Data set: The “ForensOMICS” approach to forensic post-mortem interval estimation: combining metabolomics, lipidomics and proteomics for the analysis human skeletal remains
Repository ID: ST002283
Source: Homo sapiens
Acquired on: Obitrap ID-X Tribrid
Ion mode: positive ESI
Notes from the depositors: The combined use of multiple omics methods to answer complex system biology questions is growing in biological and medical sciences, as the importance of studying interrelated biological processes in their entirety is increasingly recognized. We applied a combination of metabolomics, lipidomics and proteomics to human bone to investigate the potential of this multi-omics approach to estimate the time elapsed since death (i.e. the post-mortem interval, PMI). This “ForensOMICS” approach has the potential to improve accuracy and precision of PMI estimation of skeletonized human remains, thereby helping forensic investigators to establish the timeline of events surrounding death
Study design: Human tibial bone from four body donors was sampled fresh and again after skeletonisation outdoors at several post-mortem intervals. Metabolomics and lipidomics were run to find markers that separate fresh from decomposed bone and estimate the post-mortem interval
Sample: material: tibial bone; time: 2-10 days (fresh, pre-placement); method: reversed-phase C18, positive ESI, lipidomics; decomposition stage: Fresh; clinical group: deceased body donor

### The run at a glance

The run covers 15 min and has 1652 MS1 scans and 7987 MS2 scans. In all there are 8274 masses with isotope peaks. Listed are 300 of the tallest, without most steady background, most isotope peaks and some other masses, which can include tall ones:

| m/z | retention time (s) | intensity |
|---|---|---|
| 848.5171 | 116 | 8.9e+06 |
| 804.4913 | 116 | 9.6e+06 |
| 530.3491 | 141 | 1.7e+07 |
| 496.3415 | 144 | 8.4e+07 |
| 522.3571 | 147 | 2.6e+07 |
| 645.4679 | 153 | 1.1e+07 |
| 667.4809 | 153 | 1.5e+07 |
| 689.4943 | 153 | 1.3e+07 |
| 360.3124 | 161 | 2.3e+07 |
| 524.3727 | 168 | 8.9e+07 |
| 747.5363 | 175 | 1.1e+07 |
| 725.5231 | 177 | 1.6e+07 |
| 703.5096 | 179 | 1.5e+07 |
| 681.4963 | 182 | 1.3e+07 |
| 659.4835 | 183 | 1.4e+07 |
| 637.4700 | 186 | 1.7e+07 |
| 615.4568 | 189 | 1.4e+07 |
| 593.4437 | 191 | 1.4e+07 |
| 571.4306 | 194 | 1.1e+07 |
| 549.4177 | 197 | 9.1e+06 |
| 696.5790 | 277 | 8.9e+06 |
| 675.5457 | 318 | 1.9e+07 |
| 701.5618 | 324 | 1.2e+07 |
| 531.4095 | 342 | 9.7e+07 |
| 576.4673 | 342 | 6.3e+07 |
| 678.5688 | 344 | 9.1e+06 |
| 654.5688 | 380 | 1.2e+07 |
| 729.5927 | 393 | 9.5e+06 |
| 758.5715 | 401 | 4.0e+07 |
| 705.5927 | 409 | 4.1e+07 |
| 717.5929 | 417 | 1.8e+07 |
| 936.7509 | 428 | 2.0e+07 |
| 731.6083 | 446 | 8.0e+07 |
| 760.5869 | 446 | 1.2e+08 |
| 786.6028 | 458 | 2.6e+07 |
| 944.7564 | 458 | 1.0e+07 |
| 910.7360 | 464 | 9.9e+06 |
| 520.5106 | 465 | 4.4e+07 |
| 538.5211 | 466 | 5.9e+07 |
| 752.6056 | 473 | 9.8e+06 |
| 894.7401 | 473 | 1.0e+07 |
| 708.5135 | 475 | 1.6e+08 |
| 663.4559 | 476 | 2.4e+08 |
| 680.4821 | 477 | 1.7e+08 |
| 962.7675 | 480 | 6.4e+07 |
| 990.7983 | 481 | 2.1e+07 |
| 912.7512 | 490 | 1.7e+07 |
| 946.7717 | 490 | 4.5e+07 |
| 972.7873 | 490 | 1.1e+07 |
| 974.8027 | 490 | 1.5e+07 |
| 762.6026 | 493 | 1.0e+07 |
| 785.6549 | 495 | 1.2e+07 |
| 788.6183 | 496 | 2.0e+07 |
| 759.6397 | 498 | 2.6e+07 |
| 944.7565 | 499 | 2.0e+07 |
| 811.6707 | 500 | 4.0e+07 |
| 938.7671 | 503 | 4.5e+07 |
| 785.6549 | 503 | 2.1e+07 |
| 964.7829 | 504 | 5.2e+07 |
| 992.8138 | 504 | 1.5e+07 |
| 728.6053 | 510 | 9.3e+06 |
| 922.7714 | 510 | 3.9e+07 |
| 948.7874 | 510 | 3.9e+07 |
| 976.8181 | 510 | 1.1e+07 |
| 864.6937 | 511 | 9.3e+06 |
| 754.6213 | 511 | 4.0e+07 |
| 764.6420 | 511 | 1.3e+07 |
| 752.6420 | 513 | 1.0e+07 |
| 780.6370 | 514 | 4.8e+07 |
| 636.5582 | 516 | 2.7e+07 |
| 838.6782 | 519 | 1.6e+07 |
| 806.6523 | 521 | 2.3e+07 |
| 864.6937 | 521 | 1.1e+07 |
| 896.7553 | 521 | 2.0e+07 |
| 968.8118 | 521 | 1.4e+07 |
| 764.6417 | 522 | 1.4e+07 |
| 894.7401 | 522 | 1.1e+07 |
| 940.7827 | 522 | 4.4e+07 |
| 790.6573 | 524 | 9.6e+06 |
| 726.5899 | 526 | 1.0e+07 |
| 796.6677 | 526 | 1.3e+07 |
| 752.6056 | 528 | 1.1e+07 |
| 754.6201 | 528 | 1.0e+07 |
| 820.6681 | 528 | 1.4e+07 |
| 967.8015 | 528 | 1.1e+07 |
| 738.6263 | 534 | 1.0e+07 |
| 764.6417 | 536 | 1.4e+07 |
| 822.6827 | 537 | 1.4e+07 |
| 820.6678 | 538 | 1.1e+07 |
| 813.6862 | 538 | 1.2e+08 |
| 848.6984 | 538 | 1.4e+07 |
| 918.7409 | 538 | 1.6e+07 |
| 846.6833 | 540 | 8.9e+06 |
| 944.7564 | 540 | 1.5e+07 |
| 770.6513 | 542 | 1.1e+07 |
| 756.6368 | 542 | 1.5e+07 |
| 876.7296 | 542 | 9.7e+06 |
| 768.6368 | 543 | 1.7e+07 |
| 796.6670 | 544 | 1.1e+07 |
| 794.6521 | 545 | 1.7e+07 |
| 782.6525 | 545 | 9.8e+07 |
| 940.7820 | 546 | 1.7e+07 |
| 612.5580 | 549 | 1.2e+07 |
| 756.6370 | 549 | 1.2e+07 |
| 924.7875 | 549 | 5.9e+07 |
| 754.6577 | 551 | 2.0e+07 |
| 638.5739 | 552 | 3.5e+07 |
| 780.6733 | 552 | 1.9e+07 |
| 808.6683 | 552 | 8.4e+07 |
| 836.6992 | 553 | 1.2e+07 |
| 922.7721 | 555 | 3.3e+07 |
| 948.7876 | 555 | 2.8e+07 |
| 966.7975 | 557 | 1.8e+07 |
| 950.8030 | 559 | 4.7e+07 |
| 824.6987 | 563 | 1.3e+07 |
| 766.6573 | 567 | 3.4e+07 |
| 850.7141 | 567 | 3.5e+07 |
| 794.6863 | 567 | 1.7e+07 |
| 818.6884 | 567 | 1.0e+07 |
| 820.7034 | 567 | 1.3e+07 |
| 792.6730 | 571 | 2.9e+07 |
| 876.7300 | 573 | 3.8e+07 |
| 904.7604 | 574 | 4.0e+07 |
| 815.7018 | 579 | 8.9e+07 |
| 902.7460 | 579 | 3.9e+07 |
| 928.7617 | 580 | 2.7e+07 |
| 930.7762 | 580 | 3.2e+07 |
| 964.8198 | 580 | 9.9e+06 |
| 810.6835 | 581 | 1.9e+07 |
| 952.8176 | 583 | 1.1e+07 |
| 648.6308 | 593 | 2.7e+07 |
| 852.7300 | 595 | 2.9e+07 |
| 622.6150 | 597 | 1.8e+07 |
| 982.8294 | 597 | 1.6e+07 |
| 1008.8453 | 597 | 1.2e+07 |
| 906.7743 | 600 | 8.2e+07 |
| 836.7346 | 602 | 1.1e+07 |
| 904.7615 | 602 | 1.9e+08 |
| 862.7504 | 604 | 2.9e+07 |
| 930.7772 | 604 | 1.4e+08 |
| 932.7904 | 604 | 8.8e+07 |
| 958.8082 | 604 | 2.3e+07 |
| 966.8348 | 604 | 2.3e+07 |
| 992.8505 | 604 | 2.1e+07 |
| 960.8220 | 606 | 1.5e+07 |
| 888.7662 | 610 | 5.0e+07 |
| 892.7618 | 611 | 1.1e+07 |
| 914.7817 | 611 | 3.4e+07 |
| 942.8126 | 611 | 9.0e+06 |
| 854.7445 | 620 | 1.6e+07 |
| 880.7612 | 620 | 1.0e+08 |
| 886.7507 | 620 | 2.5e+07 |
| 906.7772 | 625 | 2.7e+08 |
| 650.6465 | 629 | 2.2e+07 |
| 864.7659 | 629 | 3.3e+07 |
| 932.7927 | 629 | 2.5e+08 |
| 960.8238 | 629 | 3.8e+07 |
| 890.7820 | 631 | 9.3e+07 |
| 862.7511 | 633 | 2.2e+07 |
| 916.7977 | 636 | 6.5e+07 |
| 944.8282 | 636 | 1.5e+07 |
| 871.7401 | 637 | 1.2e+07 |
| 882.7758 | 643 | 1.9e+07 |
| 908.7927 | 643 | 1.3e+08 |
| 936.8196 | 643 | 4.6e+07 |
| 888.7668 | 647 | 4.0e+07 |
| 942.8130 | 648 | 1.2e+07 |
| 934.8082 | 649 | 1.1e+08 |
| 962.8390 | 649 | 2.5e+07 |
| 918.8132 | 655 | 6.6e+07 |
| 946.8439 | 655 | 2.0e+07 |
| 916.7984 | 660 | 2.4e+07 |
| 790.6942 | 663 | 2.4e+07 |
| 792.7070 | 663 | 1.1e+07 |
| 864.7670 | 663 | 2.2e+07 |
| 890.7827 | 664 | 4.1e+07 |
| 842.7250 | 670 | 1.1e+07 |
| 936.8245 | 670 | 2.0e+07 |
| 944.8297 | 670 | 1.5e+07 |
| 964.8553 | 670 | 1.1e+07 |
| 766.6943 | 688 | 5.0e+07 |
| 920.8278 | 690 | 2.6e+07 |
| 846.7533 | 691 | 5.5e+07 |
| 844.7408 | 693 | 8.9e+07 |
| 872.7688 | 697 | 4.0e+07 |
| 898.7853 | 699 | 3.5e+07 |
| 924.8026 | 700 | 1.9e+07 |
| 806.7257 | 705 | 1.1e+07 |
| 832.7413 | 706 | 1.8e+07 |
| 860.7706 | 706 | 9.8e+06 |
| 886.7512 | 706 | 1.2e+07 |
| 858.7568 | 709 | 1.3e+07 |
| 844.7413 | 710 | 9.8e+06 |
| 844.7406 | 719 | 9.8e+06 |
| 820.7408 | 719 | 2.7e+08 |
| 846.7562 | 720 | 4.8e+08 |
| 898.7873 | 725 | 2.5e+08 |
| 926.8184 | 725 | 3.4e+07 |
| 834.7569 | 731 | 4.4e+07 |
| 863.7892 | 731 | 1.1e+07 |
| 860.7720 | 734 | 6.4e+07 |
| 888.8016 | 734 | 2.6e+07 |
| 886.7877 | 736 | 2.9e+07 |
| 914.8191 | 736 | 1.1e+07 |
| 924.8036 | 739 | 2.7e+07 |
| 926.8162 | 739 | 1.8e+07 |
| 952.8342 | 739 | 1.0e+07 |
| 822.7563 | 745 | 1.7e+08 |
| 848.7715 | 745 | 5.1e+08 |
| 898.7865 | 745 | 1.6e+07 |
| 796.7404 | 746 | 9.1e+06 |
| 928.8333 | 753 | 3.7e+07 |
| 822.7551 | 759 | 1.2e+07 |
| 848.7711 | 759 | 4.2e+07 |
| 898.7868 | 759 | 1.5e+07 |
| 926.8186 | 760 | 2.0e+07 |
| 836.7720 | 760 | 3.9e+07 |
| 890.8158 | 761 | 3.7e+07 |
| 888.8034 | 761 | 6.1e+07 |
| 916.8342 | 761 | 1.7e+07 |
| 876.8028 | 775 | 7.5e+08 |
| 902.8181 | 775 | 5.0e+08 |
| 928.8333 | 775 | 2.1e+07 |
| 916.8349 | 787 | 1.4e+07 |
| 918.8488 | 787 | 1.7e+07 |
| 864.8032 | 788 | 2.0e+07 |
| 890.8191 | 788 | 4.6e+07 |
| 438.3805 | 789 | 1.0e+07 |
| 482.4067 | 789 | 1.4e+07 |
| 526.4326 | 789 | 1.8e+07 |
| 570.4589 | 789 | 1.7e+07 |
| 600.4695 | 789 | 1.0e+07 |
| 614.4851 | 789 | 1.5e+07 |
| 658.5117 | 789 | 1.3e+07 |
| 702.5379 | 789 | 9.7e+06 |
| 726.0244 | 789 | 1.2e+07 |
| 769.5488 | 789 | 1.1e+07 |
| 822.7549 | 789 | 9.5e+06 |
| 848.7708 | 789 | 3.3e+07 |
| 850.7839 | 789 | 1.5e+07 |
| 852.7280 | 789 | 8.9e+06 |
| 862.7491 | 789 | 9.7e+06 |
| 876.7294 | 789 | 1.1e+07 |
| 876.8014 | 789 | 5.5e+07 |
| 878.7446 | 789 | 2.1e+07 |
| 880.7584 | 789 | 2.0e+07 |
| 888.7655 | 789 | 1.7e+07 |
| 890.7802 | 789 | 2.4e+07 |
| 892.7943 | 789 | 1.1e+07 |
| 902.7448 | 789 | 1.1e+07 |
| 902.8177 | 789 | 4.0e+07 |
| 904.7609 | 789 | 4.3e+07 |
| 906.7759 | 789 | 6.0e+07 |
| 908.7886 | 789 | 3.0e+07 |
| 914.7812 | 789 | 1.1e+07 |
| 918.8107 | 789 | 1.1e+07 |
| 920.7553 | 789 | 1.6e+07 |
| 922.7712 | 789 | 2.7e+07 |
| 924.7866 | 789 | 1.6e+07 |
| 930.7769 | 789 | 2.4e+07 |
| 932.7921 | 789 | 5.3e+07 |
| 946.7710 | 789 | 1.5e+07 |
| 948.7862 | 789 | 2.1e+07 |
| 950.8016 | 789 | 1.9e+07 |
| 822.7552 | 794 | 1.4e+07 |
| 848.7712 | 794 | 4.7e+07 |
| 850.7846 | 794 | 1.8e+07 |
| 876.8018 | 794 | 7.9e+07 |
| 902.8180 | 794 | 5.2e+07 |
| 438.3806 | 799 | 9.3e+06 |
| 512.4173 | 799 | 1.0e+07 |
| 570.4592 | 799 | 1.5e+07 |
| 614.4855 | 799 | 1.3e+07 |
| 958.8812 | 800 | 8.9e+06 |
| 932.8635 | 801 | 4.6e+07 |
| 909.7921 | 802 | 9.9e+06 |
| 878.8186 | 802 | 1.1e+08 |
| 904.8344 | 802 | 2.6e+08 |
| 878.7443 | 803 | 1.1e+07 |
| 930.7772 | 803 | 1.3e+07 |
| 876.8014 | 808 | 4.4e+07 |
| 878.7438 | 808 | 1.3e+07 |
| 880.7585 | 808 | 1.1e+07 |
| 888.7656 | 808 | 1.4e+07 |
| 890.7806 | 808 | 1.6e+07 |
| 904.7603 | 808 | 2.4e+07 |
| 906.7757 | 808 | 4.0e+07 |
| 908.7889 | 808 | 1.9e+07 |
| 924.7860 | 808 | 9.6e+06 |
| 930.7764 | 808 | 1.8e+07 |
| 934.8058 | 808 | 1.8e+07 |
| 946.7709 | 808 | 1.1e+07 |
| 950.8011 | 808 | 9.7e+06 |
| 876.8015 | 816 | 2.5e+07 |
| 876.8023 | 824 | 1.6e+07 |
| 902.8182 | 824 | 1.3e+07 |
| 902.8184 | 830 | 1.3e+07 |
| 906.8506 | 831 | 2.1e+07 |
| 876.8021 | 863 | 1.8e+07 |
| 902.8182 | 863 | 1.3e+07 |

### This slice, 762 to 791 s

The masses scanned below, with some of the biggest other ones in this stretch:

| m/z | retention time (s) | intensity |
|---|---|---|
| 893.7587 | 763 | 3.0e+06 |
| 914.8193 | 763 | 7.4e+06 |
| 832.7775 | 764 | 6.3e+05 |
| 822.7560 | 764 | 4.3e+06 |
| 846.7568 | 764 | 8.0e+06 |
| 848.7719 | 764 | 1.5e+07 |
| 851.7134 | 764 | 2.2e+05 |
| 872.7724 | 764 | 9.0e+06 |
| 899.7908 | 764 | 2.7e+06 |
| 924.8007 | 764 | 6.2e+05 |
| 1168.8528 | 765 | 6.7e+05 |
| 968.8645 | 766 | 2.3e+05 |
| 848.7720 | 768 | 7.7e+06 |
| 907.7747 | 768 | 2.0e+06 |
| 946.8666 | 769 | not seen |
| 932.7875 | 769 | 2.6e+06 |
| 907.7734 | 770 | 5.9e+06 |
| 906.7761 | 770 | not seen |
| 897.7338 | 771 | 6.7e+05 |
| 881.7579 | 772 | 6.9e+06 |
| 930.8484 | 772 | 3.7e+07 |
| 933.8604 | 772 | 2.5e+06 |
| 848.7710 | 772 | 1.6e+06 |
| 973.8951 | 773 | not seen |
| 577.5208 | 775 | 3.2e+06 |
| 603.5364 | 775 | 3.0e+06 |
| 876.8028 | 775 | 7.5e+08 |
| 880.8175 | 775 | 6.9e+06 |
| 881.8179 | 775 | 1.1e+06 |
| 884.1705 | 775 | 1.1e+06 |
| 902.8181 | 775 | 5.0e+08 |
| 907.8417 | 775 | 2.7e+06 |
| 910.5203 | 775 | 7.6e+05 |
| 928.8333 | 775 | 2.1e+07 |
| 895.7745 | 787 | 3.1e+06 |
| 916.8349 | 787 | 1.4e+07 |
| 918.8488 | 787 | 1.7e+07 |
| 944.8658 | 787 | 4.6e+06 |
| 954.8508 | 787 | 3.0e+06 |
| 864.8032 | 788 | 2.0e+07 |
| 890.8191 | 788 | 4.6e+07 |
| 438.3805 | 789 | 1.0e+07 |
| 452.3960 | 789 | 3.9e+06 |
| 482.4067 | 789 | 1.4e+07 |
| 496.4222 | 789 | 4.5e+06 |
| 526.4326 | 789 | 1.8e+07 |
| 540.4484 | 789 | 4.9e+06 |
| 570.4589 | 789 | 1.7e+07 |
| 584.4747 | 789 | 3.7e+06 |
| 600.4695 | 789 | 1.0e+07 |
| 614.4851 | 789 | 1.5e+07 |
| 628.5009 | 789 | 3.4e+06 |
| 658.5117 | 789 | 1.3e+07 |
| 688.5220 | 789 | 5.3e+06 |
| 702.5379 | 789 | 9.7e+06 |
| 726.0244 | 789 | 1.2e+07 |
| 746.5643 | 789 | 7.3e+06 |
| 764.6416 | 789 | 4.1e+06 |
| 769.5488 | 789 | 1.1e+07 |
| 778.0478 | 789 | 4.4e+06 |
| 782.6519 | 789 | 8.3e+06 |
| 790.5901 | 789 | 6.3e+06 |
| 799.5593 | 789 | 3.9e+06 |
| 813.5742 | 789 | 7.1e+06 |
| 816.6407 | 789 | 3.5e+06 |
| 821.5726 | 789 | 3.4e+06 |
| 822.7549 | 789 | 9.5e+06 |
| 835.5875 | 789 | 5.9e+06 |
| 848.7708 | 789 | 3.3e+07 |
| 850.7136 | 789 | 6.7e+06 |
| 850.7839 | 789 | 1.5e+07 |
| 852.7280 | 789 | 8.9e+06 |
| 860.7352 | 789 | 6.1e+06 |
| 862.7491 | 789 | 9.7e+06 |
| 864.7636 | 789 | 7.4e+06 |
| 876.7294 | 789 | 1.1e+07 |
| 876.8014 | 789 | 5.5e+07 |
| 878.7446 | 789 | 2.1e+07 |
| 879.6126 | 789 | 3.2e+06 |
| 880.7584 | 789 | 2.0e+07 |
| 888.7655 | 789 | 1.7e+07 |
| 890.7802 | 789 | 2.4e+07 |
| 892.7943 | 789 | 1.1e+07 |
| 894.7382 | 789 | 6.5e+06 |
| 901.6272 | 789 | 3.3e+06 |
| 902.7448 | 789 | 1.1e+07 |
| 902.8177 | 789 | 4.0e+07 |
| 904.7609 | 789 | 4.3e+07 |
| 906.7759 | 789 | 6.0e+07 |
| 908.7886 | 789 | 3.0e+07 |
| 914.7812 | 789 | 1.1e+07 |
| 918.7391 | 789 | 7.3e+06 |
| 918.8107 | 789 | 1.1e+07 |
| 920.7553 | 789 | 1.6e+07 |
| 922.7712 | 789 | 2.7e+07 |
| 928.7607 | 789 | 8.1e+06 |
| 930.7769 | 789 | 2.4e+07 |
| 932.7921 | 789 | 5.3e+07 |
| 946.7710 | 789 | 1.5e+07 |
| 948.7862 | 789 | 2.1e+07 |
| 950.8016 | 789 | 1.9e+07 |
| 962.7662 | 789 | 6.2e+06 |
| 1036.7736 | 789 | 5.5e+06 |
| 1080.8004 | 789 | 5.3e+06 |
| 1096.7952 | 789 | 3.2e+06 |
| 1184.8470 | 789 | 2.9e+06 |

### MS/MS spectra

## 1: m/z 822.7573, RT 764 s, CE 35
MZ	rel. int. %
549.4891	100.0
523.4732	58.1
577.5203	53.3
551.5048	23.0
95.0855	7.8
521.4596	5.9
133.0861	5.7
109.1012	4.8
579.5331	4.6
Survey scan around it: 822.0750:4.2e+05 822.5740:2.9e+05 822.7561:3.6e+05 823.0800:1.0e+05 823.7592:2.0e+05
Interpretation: C51H100NO6+; most likely C51H96O6 as [M+NH4]+. No structure assigned. Estimated probability 0.96. Likely class: Glycerolipids.
Fragment ions: m/z 95.0855 C7H11+ | m/z 109.1012 C8H13+ | m/z 523.4732 C33H63O4+ | m/z 549.4891 C35H65O4+ | m/z 551.5048 C35H67O4+ | m/z 577.5203 C37H69O4+ | m/z 579.5331 C37H71O4+

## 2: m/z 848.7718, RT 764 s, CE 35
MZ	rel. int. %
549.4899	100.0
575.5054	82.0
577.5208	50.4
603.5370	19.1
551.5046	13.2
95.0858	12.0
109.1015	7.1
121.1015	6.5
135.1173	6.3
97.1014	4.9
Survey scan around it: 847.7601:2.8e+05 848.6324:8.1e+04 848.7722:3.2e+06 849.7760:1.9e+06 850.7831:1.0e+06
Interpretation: [M+NH4]+ of TG 50:2, C53H98O6 (rule-based lipid annotation).
Fragment ions: m/z 95.0858 C7H11+ | m/z 97.1014 C7H13+ | m/z 109.1015 C8H13+ | m/z 549.4899 C35H65O4+ | m/z 551.5046 C35H67O4+ | m/z 575.5054 C37H67O4+ | m/z 577.5208 C37H69O4+ | m/z 603.5370 C39H71O4+

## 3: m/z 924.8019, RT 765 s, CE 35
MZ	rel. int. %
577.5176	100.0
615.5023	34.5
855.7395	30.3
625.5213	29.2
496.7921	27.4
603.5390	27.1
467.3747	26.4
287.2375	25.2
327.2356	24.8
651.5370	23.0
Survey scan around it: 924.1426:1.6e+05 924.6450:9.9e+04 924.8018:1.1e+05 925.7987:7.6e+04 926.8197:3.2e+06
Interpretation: Ion formula C59H106NO6+; adduct and structure open. Estimated probability 1.00. Likely class: Glycerolipids.
Fragment ions: m/z 287.2375 C20H31O+ | m/z 467.3747 C28H51O5+ | m/z 577.5176 C37H69O4+ | m/z 603.5390 C42H69NO+• | m/z 625.5213 C41H69O4+ | m/z 651.5370 C43H71O4+

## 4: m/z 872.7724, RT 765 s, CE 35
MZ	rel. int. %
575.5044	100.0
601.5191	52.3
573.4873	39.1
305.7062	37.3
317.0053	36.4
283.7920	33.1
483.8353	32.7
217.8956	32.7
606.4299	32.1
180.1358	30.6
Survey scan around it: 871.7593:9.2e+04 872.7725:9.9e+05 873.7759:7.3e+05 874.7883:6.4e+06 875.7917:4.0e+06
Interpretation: Lipid: TG 52:4 (C55H98O6, [M+NH4]+).
Fragment ions: m/z 573.4873 C37H65O4+ | m/z 575.5044 C37H67O4+ | m/z 601.5191 C39H69O4+

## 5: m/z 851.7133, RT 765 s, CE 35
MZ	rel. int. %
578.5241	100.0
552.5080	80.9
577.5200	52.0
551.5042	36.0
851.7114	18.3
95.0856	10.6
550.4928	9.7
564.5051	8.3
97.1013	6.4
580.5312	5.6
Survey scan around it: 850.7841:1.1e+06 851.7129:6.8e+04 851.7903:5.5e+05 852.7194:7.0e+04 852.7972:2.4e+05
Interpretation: Tentative composition C53H96NaO6+.
Fragment ions: m/z 95.0856 C7H11+ | m/z 97.1013 C7H13+ | m/z 551.5042 C35H67O4+ | m/z 577.5200 C37H69O4+ | m/z 851.7114 precursor

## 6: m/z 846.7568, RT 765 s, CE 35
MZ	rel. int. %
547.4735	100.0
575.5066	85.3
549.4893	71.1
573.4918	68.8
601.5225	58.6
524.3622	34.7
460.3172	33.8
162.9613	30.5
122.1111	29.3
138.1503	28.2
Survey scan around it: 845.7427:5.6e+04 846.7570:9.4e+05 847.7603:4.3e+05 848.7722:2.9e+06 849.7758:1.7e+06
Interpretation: Lipid: TG 50:3 (C53H96O6, [M+NH4]+).
Fragment ions: m/z 460.3172 C28H44O5+• | m/z 547.4735 C35H63O4+ | m/z 549.4893 C35H65O4+

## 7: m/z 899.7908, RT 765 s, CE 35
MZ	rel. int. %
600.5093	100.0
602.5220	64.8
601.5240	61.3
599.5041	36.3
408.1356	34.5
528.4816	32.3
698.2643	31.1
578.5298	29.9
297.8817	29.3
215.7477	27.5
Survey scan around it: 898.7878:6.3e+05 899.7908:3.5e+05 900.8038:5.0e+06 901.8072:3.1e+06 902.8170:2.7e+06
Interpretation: Ion formula C57H104NO6+; adduct and structure open. What was isolated is the M+1 isotope of that ion.

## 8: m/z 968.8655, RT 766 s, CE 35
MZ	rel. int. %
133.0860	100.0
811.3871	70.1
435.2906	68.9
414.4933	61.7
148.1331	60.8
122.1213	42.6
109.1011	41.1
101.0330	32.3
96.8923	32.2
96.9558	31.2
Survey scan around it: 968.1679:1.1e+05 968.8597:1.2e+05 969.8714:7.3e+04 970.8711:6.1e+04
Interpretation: Tentative composition C62H114NO6+. Estimated probability 0.81. Likely class: Glycerolipids.
Fragment ions: m/z 109.1011 C8H13+ | m/z 435.2906 C29H39O3+

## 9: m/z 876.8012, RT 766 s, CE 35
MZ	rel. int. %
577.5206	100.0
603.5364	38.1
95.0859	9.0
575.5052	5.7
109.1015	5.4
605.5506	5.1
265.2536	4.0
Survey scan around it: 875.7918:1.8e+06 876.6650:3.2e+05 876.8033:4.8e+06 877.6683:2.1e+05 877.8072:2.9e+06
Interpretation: [M+NH4]+ of TG 52:2, C55H102O6 (rule-based lipid annotation).
Fragment ions: m/z 95.0859 C7H11+ | m/z 109.1015 C8H13+ | m/z 265.2536 C18H33O+ | m/z 575.5052 C37H67O4+ | m/z 577.5206 C37H69O4+ | m/z 603.5364 C39H71O4+ | m/z 605.5506 C39H73O4+

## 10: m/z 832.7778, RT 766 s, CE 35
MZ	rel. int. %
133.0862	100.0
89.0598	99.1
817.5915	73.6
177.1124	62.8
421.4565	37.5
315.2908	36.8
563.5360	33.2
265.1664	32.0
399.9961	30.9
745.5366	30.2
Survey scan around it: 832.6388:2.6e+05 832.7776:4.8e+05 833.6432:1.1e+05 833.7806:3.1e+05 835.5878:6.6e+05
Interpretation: Ion formula C53H102NO5+; adduct and structure open. Estimated probability 0.90. Likely class: Glycerolipids. This scan alone may not settle the call.
Fragment ions: m/z 265.1664 C15H23NO3+• | m/z 315.2908 C19H39O3+

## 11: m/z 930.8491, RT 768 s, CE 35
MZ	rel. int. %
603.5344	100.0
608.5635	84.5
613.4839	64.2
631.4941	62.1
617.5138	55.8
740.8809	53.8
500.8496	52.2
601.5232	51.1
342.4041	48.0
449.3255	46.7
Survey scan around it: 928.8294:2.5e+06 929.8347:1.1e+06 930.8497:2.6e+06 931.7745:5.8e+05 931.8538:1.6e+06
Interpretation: Tentative composition C59H112NO6+.

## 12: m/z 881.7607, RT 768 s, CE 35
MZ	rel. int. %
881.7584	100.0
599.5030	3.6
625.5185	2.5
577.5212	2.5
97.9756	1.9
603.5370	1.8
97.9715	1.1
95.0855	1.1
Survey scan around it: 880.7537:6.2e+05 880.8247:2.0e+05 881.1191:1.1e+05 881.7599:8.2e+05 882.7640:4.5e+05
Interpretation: C55H102NaO6+; most likely C55H102O6 as [M+Na]+. No structure assigned. Estimated probability 0.95.
Fragment ions: m/z 95.0855 C7H11+ | m/z 577.5212 C37H69O4+ | m/z 603.5370 C39H71O4+ | m/z 625.5185 C39H70NaO4+ | m/z 881.7584 precursor

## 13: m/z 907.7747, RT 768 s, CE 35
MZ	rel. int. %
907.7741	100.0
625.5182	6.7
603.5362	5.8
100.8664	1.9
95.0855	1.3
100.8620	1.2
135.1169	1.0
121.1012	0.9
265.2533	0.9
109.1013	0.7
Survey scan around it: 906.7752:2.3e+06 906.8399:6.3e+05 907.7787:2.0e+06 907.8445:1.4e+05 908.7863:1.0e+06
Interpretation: C57H104NaO6+; most likely C57H104O6 as [M+Na]+. No structure assigned. Estimated probability 0.94. Likely class: Glycerolipids.
Fragment ions: m/z 95.0855 C7H11+ | m/z 109.1013 C8H13+ | m/z 265.2533 C18H33O+ | m/z 603.5362 C39H71O4+ | m/z 907.7741 precursor

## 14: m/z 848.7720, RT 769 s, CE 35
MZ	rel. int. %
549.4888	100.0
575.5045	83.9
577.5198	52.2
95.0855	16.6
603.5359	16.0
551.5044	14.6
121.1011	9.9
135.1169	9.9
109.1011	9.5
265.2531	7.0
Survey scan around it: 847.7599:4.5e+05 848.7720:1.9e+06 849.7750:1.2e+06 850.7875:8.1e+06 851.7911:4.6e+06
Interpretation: Lipid: TG 50:2 (C53H98O6, [M+NH4]+).
Fragment ions: m/z 95.0855 C7H11+ | m/z 109.1011 C8H13+ | m/z 265.2531 C18H33O+ | m/z 549.4888 C35H65O4+ | m/z 551.5044 C35H67O4+ | m/z 575.5045 C37H67O4+ | m/z 577.5198 C37H69O4+ | m/z 603.5359 C39H71O4+

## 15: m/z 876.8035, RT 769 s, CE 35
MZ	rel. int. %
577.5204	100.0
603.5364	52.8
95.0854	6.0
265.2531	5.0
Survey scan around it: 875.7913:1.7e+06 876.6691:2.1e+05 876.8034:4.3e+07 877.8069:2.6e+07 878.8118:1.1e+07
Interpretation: [M+NH4]+ of TG 52:2, C55H102O6 (rule-based lipid annotation).
Fragment ions: m/z 95.0854 C7H11+ | m/z 265.2531 C18H33O+ | m/z 577.5204 C37H69O4+ | m/z 603.5364 C39H71O4+

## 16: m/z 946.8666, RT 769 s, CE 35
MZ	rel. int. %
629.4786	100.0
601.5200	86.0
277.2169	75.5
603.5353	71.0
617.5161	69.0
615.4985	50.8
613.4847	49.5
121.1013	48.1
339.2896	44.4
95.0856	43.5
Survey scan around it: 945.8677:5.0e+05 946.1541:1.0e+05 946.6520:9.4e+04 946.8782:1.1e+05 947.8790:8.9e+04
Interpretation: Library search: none. No confident formula. By mass alone: 95.0856 C7H11+.

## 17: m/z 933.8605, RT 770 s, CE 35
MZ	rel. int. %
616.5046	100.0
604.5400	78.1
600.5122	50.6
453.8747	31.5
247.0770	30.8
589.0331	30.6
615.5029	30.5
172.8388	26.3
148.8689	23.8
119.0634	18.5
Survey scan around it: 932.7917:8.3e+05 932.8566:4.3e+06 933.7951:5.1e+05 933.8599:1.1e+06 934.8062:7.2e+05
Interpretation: Tentative composition C58H113N2O6+. Another ion of the same compound would help confirm this.

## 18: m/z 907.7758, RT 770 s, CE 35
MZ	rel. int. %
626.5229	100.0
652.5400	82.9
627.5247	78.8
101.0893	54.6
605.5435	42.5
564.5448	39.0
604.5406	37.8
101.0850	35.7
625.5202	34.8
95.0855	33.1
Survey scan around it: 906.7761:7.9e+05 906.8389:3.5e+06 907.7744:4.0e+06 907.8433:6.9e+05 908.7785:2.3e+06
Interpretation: Tentative composition C57H104NaO6+.
Fragment ions: m/z 95.0855 C7H11+ | m/z 625.5202 C41H69O4+ | m/z 626.5229 C39H71NaO4+• | m/z 652.5400 C41H73NaO4+•

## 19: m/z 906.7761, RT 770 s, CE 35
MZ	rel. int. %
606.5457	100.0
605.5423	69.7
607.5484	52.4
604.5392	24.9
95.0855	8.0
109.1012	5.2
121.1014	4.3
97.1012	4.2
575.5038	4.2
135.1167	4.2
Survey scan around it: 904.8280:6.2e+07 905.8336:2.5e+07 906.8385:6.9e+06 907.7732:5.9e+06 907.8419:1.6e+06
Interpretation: Ion formula C55H104NO8+; adduct and structure open. This scan alone may not settle the call.

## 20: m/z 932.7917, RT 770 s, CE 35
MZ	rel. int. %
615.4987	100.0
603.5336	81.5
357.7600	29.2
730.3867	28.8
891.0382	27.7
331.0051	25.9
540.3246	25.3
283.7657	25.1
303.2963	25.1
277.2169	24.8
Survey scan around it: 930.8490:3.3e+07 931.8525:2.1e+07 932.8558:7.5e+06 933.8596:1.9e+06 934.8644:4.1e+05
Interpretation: Ion formula C57H106NO8+; adduct and structure open. This scan alone may not settle the call.

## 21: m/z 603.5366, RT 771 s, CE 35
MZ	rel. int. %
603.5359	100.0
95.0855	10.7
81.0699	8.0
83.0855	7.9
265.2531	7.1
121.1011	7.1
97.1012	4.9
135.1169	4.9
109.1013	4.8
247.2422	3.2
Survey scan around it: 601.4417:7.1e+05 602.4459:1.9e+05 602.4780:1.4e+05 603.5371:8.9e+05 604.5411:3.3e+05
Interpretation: Comes out with scan 9, whose fragments include this mass, so it may be a piece broken off in the ion source. Going by this scan only: Ion formula C39H71O4+; adduct and structure open. Estimated probability 1.00. Likely class: Glycerolipids.
Fragment ions: m/z 81.0699 C6H9+ | m/z 83.0855 C6H11+ | m/z 95.0855 C7H11+ | m/z 97.1012 C7H13+ | m/z 109.1013 C8H13+ | m/z 247.2422 C18H31+ | m/z 265.2531 C18H33O+ | m/z 603.5359 precursor

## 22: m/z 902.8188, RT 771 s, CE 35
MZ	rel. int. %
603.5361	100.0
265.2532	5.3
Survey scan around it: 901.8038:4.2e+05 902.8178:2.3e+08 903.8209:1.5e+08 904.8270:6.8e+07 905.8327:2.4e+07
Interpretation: triacylglycerol; TG 54:3; C57H104O6; [M+NH4]+.
Fragment ions: m/z 265.2532 C18H33O+ | m/z 603.5361 C39H71O4+

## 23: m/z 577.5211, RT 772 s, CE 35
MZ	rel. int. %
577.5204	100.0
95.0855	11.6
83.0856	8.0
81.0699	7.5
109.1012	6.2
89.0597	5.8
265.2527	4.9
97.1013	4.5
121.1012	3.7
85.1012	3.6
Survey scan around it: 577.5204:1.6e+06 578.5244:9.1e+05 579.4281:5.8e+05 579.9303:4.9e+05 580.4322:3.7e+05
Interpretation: Comes out with scan 9, which has this ion among its fragments, so it may be a piece broken off in the ion source. Going by this scan only: Ion formula C37H69O4+; adduct and structure open. Estimated probability 1.00. Likely class: Glycerolipids.
Fragment ions: m/z 81.0699 C6H9+ | m/z 83.0856 C6H11+ | m/z 85.1012 C6H13+ | m/z 95.0855 C7H11+ | m/z 97.1013 C7H13+ | m/z 109.1012 C8H13+ | m/z 265.2527 C18H33O+ | m/z 577.5204 precursor

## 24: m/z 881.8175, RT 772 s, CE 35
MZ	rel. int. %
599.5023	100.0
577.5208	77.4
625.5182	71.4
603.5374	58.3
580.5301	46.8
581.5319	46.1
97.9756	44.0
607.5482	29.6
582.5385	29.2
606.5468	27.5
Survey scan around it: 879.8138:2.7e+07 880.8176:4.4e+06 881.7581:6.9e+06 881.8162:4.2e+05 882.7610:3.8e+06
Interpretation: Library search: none. No confident formula. The spectrum may be mixed.

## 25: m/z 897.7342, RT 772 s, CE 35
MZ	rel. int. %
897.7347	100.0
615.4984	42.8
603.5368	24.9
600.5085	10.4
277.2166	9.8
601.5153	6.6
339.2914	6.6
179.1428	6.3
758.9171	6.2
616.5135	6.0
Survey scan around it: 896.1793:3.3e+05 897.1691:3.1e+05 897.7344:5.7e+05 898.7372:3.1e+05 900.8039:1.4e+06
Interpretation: Tentative composition C55H102KO6+.
Fragment ions: m/z 179.1428 C12H19O+ | m/z 277.2166 C18H29O2+ | m/z 603.5368 C39H71O4+ | m/z 615.4984 C39H67O5+ | m/z 897.7347 precursor

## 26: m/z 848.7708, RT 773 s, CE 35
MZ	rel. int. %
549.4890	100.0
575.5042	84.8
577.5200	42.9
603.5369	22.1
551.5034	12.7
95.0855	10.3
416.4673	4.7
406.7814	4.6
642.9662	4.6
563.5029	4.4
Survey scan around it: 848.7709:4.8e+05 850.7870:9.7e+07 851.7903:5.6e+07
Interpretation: triacylglycerol; TG 50:2; C53H98O6; [M+NH4]+. Sum composition; the individual chains are not resolved.
Fragment ions: m/z 95.0855 C7H11+ | m/z 549.4890 C35H65O4+ | m/z 551.5034 C35H67O4+ | m/z 563.5029 C36H67O4+ | m/z 575.5042 C37H67O4+ | m/z 577.5200 C37H69O4+ | m/z 603.5369 C39H71O4+

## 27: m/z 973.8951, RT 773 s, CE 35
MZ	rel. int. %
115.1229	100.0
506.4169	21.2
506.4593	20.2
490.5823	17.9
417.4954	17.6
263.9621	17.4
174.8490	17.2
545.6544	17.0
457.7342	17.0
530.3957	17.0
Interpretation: Tentative composition C61H117N2O6+. Another ion of the same compound would help confirm this.

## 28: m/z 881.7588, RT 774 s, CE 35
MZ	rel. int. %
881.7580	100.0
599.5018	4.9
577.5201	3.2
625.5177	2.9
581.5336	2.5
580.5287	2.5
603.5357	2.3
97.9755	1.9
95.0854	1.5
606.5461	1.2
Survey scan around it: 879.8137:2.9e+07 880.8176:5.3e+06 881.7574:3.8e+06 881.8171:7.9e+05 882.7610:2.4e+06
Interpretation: C55H102NaO6+; most likely C55H102O6 as [M+Na]+. No structure assigned. Estimated probability 0.90. Likely class: Glycerolipids.
Fragment ions: m/z 95.0854 C7H11+ | m/z 577.5201 C37H69O4+ | m/z 603.5357 C39H71O4+ | m/z 625.5177 C39H70NaO4+ | m/z 881.7580 precursor

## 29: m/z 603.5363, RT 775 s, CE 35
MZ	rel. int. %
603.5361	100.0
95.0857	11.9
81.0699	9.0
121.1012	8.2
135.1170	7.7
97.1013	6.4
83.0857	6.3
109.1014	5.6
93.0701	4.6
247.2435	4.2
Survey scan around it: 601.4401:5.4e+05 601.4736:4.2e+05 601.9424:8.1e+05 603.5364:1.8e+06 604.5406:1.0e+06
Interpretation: Appears at about the same time as scan 9, which has this ion among its fragments, so it may be a piece broken off in the ion source. Going by this scan only: C39H71O4+; most likely C39H72O5 as [M+H-H2O]+. No structure assigned. Estimated probability 0.94.
Fragment ions: m/z 81.0699 C6H9+ | m/z 83.0857 C6H11+ | m/z 93.0701 C7H9+ | m/z 95.0857 C7H11+ | m/z 97.1013 C7H13+ | m/z 109.1014 C8H13+ | m/z 603.5361 precursor

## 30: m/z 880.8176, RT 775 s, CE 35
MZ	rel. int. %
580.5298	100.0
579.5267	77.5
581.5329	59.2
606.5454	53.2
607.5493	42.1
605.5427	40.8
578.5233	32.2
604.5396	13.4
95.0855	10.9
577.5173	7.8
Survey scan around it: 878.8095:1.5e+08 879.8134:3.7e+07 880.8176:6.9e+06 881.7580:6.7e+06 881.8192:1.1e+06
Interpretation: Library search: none. No confident formula. By mass alone: 95.0855 C7H11+.

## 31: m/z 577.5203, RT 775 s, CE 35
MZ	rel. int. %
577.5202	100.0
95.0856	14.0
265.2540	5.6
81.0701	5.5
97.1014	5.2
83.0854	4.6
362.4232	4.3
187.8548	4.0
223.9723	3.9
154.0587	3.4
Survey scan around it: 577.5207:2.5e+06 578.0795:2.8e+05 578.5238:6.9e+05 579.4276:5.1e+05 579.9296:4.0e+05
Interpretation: Comes out with scan 9, which has this ion among its fragments, so it may be a piece broken off in the ion source. Going by this scan only: C37H69O4+; most likely C37H70O5 as [M+H-H2O]+. No structure assigned. Estimated probability 0.71.
Fragment ions: m/z 81.0701 C6H9+ | m/z 83.0854 C6H11+ | m/z 95.0856 C7H11+ | m/z 97.1014 C7H13+ | m/z 265.2540 C18H33O+ | m/z 577.5202 precursor

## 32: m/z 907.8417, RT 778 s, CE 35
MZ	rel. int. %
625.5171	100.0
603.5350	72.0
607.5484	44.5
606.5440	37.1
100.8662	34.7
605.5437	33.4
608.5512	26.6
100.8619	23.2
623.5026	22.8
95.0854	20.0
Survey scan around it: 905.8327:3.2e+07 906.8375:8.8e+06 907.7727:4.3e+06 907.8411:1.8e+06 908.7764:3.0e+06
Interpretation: Ion formula C56H111N2O6+; adduct and structure open. Another ion of the same compound would help confirm this. The spectrum may be mixed.

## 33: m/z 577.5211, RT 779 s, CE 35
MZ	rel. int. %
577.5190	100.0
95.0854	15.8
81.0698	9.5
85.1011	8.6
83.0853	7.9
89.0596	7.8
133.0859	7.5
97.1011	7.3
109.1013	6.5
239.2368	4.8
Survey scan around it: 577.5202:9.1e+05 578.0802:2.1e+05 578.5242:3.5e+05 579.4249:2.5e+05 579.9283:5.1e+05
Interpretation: This mass peaks at the same time as that of scan 9, which has this ion among its fragments, so it may be a piece broken off in the ion source. Without that clue: C37H69O4+; most likely C37H70O5 as [M+H-H2O]+. No structure assigned. Estimated probability 0.86. Likely class: Glycerolipids.
Fragment ions: m/z 81.0698 C6H9+ | m/z 83.0853 C6H11+ | m/z 85.1011 C6H13+ | m/z 95.0854 C7H11+ | m/z 97.1011 C7H13+ | m/z 109.1013 C8H13+ | m/z 239.2368 C16H31O+ | m/z 577.5190 precursor

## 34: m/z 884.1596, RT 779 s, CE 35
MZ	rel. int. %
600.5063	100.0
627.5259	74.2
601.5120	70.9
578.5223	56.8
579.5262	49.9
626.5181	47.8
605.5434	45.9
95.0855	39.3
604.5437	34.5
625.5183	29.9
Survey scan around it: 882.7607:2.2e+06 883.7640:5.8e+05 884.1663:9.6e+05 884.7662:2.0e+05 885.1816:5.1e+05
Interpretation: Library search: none. No confident formula. By mass alone: 95.0855 C7H11+.

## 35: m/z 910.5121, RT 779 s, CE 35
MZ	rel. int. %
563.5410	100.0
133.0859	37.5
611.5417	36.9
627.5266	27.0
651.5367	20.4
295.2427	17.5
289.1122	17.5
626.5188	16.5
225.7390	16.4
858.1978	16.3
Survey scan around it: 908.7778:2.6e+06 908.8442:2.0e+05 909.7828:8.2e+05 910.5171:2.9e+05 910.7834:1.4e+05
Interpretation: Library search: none. No confident formula. By mass alone: 133.0859 C6H13O3+.

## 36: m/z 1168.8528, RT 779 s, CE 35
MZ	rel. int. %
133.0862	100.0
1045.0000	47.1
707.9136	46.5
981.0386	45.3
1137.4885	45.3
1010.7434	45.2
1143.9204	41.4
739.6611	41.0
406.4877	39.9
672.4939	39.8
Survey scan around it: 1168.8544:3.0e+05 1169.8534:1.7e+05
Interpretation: Tentative composition C58H122NO21+. This scan alone may not settle the call. Much of the strong signal is not assigned to this ion.

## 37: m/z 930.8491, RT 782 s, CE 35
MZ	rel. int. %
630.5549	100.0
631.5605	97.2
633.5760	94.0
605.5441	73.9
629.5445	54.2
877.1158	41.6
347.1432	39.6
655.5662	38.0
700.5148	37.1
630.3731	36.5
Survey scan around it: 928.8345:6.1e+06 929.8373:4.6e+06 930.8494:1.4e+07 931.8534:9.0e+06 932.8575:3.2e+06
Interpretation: Ion formula C59H112NO6+; adduct and structure open.

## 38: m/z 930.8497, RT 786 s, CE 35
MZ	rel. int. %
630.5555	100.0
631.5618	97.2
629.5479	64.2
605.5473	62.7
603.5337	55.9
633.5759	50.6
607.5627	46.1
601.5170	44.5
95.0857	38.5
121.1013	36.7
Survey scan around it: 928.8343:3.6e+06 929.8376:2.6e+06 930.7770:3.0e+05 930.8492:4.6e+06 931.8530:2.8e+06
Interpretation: Ion formula C59H112NO6+; adduct and structure open.

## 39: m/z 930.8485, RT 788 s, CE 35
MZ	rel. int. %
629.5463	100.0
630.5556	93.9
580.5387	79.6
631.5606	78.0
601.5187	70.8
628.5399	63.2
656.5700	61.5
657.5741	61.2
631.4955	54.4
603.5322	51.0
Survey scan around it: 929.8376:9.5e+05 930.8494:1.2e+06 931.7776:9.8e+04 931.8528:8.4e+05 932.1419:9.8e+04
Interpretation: Ion formula C59H112NO6+; adduct and structure open.

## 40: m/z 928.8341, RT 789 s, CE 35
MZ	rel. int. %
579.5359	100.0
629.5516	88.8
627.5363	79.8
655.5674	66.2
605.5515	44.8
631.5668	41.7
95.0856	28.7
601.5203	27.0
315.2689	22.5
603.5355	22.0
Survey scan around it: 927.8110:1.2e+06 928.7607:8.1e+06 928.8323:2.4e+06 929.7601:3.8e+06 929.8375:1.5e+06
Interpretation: C59H110NO6+; most likely C59H106O6 as [M+NH4]+. No structure assigned. Estimated probability 0.97. Likely class: Glycerolipids.
Fragment ions: m/z 95.0856 C7H11+ | m/z 315.2689 C22H35O+ | m/z 579.5359 C37H71O4+ | m/z 601.5203 C39H69O4+ | m/z 603.5355 C39H71O4+ | m/z 605.5515 C39H73O4+ | m/z 627.5363 C41H71O4+ | m/z 629.5516 C41H73O4+ | m/z 631.5668 C41H75O4+ | m/z 655.5674 C43H75O4+

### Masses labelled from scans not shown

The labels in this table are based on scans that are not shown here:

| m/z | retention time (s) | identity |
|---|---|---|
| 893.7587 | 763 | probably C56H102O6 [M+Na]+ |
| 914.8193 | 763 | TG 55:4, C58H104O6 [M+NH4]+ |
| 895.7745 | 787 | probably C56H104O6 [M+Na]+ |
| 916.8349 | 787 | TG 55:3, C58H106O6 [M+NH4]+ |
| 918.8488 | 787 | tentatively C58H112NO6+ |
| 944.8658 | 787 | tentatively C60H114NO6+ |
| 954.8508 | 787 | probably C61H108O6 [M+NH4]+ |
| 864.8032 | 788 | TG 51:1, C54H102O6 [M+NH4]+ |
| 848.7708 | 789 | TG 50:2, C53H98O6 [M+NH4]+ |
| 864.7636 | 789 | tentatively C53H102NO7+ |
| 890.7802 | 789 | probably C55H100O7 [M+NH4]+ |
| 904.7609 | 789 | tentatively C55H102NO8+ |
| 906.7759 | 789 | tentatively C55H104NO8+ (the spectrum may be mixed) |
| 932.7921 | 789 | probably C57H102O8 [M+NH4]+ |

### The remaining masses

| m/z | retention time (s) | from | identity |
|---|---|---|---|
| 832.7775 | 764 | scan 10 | probably C53H102NO5+ |
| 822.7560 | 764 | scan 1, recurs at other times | probably C51H96O6 [M+NH4]+ (perhaps background, or a peak's tail) |
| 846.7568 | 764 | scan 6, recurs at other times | TG 50:3, C53H96O6 [M+NH4]+ (perhaps background, or a peak's tail) |
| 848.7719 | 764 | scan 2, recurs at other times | TG 50:2, C53H98O6 [M+NH4]+ (perhaps background, or a peak's tail) |
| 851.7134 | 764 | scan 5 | tentatively C53H96NaO6+ |
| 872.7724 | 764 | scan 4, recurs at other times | TG 52:4, C55H98O6 [M+NH4]+ (perhaps background, or a peak's tail) |
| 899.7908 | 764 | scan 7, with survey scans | probably an isotope peak of 898.7877 |
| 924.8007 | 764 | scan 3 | C59H106NO6+ |
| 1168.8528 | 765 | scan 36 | tentatively C58H122NO21+ (the spectrum may be mixed) |
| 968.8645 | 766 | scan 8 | tentatively C62H114NO6+ |
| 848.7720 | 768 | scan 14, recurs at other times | TG 50:2, C53H98O6 [M+NH4]+ (perhaps background, or a peak's tail) |
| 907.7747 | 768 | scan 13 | probably C57H104O6 [M+Na]+ |
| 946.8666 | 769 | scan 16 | unknown |
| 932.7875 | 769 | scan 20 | probably C57H106NO8+ |
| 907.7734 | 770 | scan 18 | tentatively C57H104NaO6+ |
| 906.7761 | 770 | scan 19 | probably C55H104NO8+ (not in the survey scan, so doubtful) |
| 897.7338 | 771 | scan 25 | tentatively C55H102KO6+ |
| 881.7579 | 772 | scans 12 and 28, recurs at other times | probably C55H102O6 [M+Na]+ (perhaps background, or a peak's tail) |
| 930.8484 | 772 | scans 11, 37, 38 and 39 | tentatively C59H112NO6+ |
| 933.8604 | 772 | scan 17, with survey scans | probably an isotope peak of 930.8484, and not the ion that its scan alone suggests |
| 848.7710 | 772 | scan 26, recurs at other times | TG 50:2, C53H98O6 [M+NH4]+ (perhaps background, or a peak's tail) |
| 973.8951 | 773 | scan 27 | tentatively C61H117N2O6+ (not in the survey scan, so doubtful) |
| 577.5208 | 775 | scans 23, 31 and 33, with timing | C37H69O4+, probably an in-source fragment of the molecule that gives 876.8028 (TG 52:2) |
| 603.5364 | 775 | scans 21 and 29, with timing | C39H71O4+, probably an in-source fragment of the molecule that gives 876.8028 (TG 52:2) |
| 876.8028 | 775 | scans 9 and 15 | TG 52:2, C55H102O6 [M+NH4]+ |
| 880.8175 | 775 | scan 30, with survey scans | probably an isotope peak of 876.8028 |
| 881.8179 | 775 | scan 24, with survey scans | probably an isotope peak of 876.8028 |
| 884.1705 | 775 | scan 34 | unknown |
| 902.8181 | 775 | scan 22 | TG 54:3, C57H104O6 [M+NH4]+ |
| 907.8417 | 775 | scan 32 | probably C56H111N2O6+ (the spectrum may be mixed) |
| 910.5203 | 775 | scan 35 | unknown |
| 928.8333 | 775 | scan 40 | probably C59H106O6 [M+NH4]+ |
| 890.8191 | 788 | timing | probably [M+NH4]+ of the molecule that gives 895.7745 (C56H104O6) |
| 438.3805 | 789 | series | likely a PEG-type polymer or detergent, in a series with steps of C2H4O |
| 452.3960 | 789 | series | likely a PEG-type polymer or detergent, in a series with steps of C2H4O |
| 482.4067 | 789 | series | likely a PEG-type polymer or detergent, in a series with steps of C2H4O |
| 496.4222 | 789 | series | likely a PEG-type polymer or detergent, in a series with steps of C2H4O |
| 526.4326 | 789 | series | likely a PEG-type polymer or detergent, in a series with steps of C2H4O |
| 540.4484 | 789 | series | likely a PEG-type polymer or detergent, in a series with steps of C2H4O |
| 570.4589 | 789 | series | likely a PEG-type polymer or detergent, in a series with steps of C2H4O |
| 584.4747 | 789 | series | likely a PEG-type polymer or detergent, in a series with steps of C2H4O |
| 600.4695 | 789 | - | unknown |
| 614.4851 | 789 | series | likely a PEG-type polymer or detergent, in a series with steps of C2H4O |
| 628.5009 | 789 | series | likely a PEG-type polymer or detergent, in a series with steps of C2H4O |
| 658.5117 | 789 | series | likely a PEG-type polymer or detergent, in a series with steps of C2H4O |
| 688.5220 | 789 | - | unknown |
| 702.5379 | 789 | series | likely a PEG-type polymer or detergent, in a series with steps of C2H4O |
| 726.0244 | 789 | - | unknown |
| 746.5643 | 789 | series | likely a PEG-type polymer or detergent, in a series with steps of C2H4O |
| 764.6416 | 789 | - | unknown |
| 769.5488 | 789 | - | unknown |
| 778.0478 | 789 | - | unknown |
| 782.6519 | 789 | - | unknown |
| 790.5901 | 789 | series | likely a PEG-type polymer or detergent, in a series with steps of C2H4O |
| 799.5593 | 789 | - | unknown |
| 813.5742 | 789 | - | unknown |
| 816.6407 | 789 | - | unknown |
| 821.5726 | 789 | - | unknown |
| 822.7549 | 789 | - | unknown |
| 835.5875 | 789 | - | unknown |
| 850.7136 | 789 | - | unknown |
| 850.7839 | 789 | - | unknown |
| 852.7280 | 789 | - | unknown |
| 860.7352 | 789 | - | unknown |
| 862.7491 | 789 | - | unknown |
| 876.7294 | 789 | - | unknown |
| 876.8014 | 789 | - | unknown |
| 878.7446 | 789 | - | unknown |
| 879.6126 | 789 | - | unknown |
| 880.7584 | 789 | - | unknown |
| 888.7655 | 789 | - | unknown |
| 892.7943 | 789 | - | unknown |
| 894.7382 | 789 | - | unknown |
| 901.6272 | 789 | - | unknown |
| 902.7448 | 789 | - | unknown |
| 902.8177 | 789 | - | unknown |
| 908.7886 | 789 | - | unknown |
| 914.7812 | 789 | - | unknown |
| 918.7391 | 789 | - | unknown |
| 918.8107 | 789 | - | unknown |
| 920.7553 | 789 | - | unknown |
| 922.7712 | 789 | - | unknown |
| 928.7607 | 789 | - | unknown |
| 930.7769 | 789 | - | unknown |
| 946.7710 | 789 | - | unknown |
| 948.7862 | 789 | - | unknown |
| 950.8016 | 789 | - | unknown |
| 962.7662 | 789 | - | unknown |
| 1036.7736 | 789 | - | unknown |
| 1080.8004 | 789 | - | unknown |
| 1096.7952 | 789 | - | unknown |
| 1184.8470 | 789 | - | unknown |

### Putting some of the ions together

- At 775 s, 3 masses probably come from one molecule, TG 52:2 (C55H102O6): 876.8028 [M+NH4]+, 577.5208 fragment and 603.5364 fragment.
- At 787 s, 2 masses probably come from one molecule, C56H104O6: 895.7745 [M+Na]+ and 890.8191 [M+NH4]+.